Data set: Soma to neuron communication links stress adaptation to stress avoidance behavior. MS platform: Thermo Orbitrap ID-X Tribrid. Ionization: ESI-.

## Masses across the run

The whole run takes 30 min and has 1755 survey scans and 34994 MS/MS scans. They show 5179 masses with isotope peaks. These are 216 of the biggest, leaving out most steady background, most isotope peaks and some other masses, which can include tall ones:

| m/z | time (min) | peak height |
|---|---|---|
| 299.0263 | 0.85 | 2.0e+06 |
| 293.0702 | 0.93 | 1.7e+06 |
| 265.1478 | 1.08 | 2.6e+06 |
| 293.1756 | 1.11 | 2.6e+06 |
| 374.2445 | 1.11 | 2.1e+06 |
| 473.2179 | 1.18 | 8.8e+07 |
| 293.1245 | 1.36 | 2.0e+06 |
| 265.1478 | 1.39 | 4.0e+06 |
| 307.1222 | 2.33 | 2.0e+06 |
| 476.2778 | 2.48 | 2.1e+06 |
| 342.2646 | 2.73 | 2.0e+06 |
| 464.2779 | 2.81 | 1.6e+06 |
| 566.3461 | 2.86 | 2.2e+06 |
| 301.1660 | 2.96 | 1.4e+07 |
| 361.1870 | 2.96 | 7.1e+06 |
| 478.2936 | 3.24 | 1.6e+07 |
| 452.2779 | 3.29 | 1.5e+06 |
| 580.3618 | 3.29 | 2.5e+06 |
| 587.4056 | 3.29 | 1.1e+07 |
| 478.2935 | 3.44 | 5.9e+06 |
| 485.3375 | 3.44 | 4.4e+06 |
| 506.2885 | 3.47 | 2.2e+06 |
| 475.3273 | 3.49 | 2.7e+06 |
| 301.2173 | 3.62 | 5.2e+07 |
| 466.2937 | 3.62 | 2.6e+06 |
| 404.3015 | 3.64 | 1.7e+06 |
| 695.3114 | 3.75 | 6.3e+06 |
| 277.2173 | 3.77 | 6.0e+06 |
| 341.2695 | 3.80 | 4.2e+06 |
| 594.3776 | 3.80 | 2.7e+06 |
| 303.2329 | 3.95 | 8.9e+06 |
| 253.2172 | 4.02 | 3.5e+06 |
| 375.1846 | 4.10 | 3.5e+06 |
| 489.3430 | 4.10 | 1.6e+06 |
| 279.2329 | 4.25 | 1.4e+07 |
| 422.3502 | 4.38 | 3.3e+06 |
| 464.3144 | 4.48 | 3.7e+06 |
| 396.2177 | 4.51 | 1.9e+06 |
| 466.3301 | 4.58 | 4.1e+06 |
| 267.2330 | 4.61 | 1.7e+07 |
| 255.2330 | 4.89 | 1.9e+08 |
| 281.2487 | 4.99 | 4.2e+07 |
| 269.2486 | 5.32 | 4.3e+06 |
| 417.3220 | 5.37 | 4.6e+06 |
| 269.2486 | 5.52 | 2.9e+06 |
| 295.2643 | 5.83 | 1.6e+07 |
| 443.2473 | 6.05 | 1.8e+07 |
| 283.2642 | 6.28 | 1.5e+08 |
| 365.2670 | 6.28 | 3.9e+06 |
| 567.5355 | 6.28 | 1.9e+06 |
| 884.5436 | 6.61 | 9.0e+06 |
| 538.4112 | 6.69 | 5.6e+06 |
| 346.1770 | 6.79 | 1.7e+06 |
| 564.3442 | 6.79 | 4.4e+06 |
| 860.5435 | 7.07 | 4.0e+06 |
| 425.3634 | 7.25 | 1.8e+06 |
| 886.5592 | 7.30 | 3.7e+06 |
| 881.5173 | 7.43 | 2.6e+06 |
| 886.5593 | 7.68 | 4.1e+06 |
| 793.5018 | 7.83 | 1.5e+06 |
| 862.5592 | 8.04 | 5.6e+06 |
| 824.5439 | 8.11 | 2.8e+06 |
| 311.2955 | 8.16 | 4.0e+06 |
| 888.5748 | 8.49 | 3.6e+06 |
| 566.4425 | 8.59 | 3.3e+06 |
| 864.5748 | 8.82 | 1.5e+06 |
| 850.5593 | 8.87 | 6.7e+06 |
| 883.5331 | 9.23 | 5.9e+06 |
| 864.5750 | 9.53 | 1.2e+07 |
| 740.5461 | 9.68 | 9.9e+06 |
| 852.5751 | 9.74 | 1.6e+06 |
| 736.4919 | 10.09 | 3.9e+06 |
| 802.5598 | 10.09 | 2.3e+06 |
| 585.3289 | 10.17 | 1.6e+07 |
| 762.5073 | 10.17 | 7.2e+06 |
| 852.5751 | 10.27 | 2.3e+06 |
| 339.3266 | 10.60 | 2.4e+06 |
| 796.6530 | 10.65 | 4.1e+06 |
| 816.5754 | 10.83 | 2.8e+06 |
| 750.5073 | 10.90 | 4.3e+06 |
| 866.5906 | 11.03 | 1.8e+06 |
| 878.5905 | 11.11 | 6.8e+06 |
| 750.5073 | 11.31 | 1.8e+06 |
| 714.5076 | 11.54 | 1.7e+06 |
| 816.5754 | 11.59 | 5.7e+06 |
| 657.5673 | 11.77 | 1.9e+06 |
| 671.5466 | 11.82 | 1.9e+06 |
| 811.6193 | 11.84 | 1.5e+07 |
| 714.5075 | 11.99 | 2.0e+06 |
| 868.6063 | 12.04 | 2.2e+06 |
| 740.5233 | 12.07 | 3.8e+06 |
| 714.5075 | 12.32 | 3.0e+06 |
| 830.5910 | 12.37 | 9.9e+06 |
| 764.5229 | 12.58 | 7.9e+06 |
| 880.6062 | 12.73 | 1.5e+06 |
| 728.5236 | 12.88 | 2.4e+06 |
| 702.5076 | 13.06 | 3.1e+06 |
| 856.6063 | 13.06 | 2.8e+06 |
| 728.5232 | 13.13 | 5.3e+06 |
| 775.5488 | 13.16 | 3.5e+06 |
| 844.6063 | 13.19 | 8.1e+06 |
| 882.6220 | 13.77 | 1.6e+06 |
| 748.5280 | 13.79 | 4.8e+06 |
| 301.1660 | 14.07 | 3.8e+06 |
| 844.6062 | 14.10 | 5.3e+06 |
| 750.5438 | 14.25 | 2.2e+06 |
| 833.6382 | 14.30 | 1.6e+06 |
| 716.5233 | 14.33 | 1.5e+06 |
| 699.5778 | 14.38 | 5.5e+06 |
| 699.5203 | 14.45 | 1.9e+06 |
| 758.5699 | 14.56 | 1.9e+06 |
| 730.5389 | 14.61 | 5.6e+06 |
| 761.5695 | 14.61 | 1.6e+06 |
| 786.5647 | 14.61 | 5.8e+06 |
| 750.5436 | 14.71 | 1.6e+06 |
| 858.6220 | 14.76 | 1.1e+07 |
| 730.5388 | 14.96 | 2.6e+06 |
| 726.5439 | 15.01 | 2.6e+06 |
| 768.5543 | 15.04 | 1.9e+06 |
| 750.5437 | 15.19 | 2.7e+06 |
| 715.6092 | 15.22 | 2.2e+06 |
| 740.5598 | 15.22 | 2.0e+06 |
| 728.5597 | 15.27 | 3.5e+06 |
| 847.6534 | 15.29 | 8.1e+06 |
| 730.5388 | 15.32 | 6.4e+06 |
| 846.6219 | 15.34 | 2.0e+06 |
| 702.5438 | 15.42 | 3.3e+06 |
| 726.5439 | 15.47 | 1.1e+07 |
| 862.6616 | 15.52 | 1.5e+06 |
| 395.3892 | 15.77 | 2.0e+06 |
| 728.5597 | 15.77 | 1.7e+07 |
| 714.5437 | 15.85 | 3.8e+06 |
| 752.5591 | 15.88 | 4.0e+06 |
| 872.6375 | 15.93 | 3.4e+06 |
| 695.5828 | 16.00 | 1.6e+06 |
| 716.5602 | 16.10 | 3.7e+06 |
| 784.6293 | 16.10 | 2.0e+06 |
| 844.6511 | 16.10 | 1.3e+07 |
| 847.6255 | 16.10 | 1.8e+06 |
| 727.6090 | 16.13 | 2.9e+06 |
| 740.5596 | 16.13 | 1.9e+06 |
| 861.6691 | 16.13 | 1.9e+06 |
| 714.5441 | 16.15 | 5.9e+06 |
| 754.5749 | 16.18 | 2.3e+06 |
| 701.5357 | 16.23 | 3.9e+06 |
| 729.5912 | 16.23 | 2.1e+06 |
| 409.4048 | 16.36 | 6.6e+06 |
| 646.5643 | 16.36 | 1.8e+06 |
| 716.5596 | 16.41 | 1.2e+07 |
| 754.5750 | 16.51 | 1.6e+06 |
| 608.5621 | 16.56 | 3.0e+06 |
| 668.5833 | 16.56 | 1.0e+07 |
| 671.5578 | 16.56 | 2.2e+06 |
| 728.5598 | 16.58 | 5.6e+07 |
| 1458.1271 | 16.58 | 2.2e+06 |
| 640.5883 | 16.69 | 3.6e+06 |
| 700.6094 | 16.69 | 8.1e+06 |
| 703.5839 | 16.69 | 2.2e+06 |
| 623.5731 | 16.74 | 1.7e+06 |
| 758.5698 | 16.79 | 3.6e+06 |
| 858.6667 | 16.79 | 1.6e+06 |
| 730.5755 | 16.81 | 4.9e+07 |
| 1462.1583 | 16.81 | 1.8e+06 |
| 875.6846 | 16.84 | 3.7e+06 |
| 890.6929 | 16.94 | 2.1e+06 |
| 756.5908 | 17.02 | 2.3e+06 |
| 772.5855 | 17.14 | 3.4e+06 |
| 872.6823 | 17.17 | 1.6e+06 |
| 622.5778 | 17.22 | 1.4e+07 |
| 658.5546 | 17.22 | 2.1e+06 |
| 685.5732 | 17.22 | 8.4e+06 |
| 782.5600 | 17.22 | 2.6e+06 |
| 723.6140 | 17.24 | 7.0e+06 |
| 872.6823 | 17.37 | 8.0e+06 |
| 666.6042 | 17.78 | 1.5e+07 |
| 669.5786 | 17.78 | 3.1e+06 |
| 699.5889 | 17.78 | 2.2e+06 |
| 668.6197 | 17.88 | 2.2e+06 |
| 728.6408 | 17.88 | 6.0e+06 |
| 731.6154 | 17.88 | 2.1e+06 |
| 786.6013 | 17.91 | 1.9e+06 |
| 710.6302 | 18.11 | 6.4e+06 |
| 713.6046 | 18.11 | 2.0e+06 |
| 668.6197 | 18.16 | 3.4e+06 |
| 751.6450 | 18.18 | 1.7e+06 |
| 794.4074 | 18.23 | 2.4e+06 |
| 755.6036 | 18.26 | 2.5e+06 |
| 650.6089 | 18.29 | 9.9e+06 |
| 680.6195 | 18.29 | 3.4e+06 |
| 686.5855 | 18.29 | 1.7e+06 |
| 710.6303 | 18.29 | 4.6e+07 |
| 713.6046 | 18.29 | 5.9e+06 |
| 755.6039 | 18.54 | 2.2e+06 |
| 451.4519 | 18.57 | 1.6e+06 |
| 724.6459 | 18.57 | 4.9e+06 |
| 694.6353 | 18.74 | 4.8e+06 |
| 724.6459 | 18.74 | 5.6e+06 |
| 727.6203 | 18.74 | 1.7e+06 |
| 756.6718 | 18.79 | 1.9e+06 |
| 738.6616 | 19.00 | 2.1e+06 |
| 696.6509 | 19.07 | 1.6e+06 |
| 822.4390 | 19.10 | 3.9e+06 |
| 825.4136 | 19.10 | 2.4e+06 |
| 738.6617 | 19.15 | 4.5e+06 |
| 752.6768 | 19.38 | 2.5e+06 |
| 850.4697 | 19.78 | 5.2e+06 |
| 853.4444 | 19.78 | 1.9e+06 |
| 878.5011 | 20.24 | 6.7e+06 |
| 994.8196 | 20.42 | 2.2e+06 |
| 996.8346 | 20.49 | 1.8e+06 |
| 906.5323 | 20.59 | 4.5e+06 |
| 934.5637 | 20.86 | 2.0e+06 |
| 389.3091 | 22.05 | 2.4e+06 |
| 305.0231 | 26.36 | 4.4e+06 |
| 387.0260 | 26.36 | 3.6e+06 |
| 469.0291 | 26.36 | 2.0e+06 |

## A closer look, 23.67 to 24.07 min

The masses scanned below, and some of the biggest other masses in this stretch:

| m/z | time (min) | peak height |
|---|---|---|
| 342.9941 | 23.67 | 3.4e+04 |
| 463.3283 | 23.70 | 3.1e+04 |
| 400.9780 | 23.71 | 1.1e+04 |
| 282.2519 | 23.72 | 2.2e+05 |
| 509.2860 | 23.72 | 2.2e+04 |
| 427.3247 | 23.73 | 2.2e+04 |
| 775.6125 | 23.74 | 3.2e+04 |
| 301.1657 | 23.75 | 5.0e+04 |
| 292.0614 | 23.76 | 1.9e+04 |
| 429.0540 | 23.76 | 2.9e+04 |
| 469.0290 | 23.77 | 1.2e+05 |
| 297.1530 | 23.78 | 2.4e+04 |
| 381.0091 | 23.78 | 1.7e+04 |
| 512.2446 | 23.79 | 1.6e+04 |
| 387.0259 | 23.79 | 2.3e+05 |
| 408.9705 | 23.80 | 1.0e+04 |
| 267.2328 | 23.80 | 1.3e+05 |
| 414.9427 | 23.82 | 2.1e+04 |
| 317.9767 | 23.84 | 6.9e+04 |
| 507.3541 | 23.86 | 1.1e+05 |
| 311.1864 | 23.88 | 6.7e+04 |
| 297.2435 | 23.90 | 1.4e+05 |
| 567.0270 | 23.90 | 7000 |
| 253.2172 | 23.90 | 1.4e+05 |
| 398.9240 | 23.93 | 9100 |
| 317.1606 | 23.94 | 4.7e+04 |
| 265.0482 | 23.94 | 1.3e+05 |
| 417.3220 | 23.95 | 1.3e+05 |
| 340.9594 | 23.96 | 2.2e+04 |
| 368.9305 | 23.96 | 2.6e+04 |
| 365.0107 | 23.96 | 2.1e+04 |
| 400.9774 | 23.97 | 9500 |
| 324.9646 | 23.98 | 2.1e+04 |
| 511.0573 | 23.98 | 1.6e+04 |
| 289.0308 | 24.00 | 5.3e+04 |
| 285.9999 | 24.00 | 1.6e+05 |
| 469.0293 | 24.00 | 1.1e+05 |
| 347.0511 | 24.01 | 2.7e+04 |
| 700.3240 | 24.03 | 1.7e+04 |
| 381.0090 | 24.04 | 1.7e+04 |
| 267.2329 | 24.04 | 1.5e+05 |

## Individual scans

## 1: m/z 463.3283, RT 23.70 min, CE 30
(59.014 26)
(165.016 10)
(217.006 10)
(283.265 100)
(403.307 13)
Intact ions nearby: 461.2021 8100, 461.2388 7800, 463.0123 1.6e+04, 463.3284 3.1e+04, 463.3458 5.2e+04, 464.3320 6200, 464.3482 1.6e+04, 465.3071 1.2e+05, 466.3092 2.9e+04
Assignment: Tentative composition C24H47O8-. This ion alone may not settle the call. The spectrum may be mixed.
Fragment ions: m/z 59.014 C2H3O2- | m/z 283.265 C18H35O2- | m/z 403.307 C22H43O6-

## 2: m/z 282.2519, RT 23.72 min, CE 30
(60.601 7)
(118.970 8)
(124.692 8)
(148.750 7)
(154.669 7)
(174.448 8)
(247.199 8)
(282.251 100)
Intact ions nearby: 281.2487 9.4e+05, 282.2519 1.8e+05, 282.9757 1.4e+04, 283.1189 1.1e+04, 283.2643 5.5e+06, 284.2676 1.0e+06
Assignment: Tentative composition C18H33O2-. What was isolated is the M+1 isotope of that ion.

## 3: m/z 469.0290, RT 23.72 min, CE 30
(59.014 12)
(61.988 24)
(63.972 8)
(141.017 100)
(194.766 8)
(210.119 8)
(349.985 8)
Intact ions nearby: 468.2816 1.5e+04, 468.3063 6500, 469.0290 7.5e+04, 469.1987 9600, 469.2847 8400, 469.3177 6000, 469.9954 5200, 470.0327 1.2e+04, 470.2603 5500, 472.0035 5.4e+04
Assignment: Likely salt cluster ion: C12H18O12Na5-.

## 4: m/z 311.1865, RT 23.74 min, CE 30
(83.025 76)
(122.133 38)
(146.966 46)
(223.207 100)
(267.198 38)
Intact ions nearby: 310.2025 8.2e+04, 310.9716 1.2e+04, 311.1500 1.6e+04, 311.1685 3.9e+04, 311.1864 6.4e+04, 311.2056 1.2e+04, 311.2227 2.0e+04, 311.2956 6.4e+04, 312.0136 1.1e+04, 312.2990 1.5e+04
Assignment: The ion is C17H27O5-. A better scan would help confirm this. The spectrum may be mixed.

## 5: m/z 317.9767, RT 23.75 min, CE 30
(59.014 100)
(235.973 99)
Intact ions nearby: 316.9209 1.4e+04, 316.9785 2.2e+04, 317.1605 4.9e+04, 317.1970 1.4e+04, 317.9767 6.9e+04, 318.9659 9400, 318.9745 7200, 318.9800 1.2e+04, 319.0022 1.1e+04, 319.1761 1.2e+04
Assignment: Likely salt cluster ion: C6H11NO8PNaK-.

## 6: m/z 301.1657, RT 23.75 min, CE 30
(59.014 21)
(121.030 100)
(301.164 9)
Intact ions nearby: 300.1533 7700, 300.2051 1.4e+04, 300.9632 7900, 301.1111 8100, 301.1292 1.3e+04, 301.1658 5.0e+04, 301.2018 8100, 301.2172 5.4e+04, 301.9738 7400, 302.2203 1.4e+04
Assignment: Tentative composition C15H25O6-. A better scan would help confirm this. The spectrum may be mixed.
Fragment ions: m/z 59.014 C2H3O2- | m/z 121.030 C7H5O2- | m/z 301.164 precursor

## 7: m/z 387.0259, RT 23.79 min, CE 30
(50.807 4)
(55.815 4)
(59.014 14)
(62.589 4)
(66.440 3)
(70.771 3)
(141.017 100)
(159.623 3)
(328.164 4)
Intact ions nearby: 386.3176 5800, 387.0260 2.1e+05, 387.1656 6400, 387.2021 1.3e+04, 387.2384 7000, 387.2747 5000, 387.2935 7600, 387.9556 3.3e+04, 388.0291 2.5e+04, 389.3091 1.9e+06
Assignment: Likely salt cluster ion: C10H15O10Na4-. A better scan would help confirm this.

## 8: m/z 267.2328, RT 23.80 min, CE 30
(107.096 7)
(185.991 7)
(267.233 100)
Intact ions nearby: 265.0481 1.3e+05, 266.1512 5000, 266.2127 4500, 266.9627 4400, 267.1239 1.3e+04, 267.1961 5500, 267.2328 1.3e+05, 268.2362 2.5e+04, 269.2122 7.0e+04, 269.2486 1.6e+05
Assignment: Tentative composition C17H31O2-. A better scan would help confirm this.

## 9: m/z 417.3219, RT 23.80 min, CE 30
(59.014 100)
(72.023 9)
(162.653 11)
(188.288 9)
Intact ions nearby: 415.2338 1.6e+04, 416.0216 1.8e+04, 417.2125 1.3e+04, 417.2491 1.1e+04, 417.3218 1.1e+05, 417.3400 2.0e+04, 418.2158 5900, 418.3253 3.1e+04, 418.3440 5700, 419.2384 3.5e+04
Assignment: The ion is C23H45O6-. A better scan would help confirm this.
Fragment ions: m/z 59.014 C2H3O2-

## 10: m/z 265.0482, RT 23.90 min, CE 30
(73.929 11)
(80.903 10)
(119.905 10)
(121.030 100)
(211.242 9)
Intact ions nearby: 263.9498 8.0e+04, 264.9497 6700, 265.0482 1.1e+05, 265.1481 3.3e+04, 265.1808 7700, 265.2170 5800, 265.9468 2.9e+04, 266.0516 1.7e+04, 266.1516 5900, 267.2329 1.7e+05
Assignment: Candidate ion formulas, none certain: C9H14O7P- 0.57. The first would be C9H15O7P as [M-H]-.

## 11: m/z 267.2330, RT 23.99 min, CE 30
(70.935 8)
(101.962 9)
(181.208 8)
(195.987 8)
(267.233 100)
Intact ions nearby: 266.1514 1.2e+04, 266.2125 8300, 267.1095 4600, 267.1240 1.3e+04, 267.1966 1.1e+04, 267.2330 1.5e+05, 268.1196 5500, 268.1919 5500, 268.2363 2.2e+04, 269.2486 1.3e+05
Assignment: Tentative composition C17H31O2-. A better scan would help confirm this.

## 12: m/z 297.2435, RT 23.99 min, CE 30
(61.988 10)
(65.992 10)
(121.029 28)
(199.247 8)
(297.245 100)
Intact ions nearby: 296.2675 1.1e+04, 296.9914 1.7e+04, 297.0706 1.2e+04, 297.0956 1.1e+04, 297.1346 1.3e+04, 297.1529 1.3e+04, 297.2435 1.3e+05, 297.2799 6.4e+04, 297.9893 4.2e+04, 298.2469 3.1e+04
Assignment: Tentative composition C18H33O3-. A better scan would help confirm this. The spectrum may be mixed.

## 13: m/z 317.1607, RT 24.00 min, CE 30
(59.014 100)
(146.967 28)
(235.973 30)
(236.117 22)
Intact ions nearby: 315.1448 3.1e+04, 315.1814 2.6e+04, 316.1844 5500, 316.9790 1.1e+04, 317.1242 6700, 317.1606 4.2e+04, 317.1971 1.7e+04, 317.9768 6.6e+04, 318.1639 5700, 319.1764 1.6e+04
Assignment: Tentative composition C15H25O7-. A better scan would help confirm this.
Fragment ions: m/z 59.014 C2H3O2-

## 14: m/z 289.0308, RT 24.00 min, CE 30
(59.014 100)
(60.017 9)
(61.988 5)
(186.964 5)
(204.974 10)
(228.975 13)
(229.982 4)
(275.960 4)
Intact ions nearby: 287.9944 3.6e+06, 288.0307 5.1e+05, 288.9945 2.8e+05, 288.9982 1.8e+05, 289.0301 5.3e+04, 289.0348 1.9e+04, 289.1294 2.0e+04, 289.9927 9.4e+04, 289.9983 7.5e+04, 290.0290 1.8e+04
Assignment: Candidate ion formulas, none certain: C9H9N2O9- 0.35. The spectrum may be mixed.

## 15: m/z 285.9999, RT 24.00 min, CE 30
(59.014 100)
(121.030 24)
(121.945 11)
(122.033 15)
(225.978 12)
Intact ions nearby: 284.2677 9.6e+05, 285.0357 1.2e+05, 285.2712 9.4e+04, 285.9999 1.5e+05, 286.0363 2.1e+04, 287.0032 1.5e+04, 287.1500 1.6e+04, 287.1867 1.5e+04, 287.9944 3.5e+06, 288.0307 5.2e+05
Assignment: Candidate ion formulas, none certain: C7H10Cl2N3O5- 0.17.

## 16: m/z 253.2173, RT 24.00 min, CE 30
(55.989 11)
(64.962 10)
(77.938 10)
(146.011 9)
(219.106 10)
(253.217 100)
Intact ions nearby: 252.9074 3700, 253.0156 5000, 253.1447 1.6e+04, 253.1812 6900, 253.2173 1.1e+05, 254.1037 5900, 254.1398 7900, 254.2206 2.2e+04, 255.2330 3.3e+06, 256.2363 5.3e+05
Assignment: Tentative composition C16H29O2-. A better scan would help confirm this.

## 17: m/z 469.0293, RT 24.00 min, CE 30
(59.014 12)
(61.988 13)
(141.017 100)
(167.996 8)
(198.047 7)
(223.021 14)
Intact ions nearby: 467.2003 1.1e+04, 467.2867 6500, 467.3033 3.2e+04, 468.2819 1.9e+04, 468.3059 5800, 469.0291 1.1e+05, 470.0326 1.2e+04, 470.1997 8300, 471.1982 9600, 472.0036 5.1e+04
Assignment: Likely salt cluster ion: C12H18O12Na5-.

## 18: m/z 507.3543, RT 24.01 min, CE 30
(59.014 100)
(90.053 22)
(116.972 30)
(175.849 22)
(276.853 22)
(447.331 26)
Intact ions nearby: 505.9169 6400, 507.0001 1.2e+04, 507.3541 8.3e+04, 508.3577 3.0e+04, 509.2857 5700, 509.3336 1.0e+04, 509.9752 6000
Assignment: Candidate ion formulas, none certain: C26H51O9- 0.12.

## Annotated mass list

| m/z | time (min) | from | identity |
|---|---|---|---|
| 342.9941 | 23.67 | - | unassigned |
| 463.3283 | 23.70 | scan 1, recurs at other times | tentatively C24H47O8- (the spectrum may be mixed) (perhaps background, or a peak's tail) |
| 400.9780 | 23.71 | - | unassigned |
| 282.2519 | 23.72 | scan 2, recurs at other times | perhaps an isotope peak of C18H33O2- (perhaps background, or a peak's tail) |
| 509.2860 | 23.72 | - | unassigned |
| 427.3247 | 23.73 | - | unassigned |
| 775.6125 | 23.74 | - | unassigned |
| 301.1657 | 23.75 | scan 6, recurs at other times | tentatively C15H25O6- (the spectrum may be mixed) (perhaps background, or a peak's tail) |
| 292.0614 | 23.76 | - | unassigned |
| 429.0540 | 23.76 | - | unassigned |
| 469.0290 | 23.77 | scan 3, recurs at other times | probably a salt cluster ion (perhaps background, or a peak's tail) |
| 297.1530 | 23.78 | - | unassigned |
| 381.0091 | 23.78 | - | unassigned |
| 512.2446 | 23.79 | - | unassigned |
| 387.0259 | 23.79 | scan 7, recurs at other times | probably a salt cluster ion (perhaps background, or a peak's tail) |
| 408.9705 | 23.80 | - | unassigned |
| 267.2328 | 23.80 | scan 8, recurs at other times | tentatively C17H31O2- (perhaps background, or a peak's tail) |
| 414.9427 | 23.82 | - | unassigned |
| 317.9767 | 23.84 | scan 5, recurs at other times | probably a salt cluster ion (perhaps background, or a peak's tail) |
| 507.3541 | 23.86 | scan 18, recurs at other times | unassigned (perhaps background, or a peak's tail) |
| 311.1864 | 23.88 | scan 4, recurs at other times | probably C17H27O5- (the spectrum may be mixed) (perhaps background, or a peak's tail) |
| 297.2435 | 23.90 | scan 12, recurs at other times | tentatively C18H33O3- (the spectrum may be mixed) (perhaps background, or a peak's tail) |
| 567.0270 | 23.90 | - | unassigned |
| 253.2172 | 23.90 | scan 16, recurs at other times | tentatively C16H29O2- (perhaps background, or a peak's tail) |
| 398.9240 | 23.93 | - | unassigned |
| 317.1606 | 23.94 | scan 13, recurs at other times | tentatively C15H25O7- (perhaps background, or a peak's tail) |
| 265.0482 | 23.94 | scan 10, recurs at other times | unassigned (perhaps background, or a peak's tail) |
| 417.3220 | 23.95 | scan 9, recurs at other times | probably C23H45O6- (perhaps background, or a peak's tail) |
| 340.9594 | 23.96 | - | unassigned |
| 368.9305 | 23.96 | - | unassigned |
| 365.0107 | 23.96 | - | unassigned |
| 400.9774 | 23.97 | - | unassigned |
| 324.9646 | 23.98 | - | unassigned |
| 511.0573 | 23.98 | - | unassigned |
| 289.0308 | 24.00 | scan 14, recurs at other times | unassigned (perhaps background, or a peak's tail) |
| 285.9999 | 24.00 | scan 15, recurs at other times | unassigned (perhaps background, or a peak's tail) |
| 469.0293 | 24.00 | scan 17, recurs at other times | probably a salt cluster ion (perhaps background, or a peak's tail) |
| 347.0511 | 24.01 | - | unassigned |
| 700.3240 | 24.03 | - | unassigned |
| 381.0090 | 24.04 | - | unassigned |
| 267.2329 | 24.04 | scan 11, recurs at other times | tentatively C17H31O2- (perhaps background, or a peak's tail) |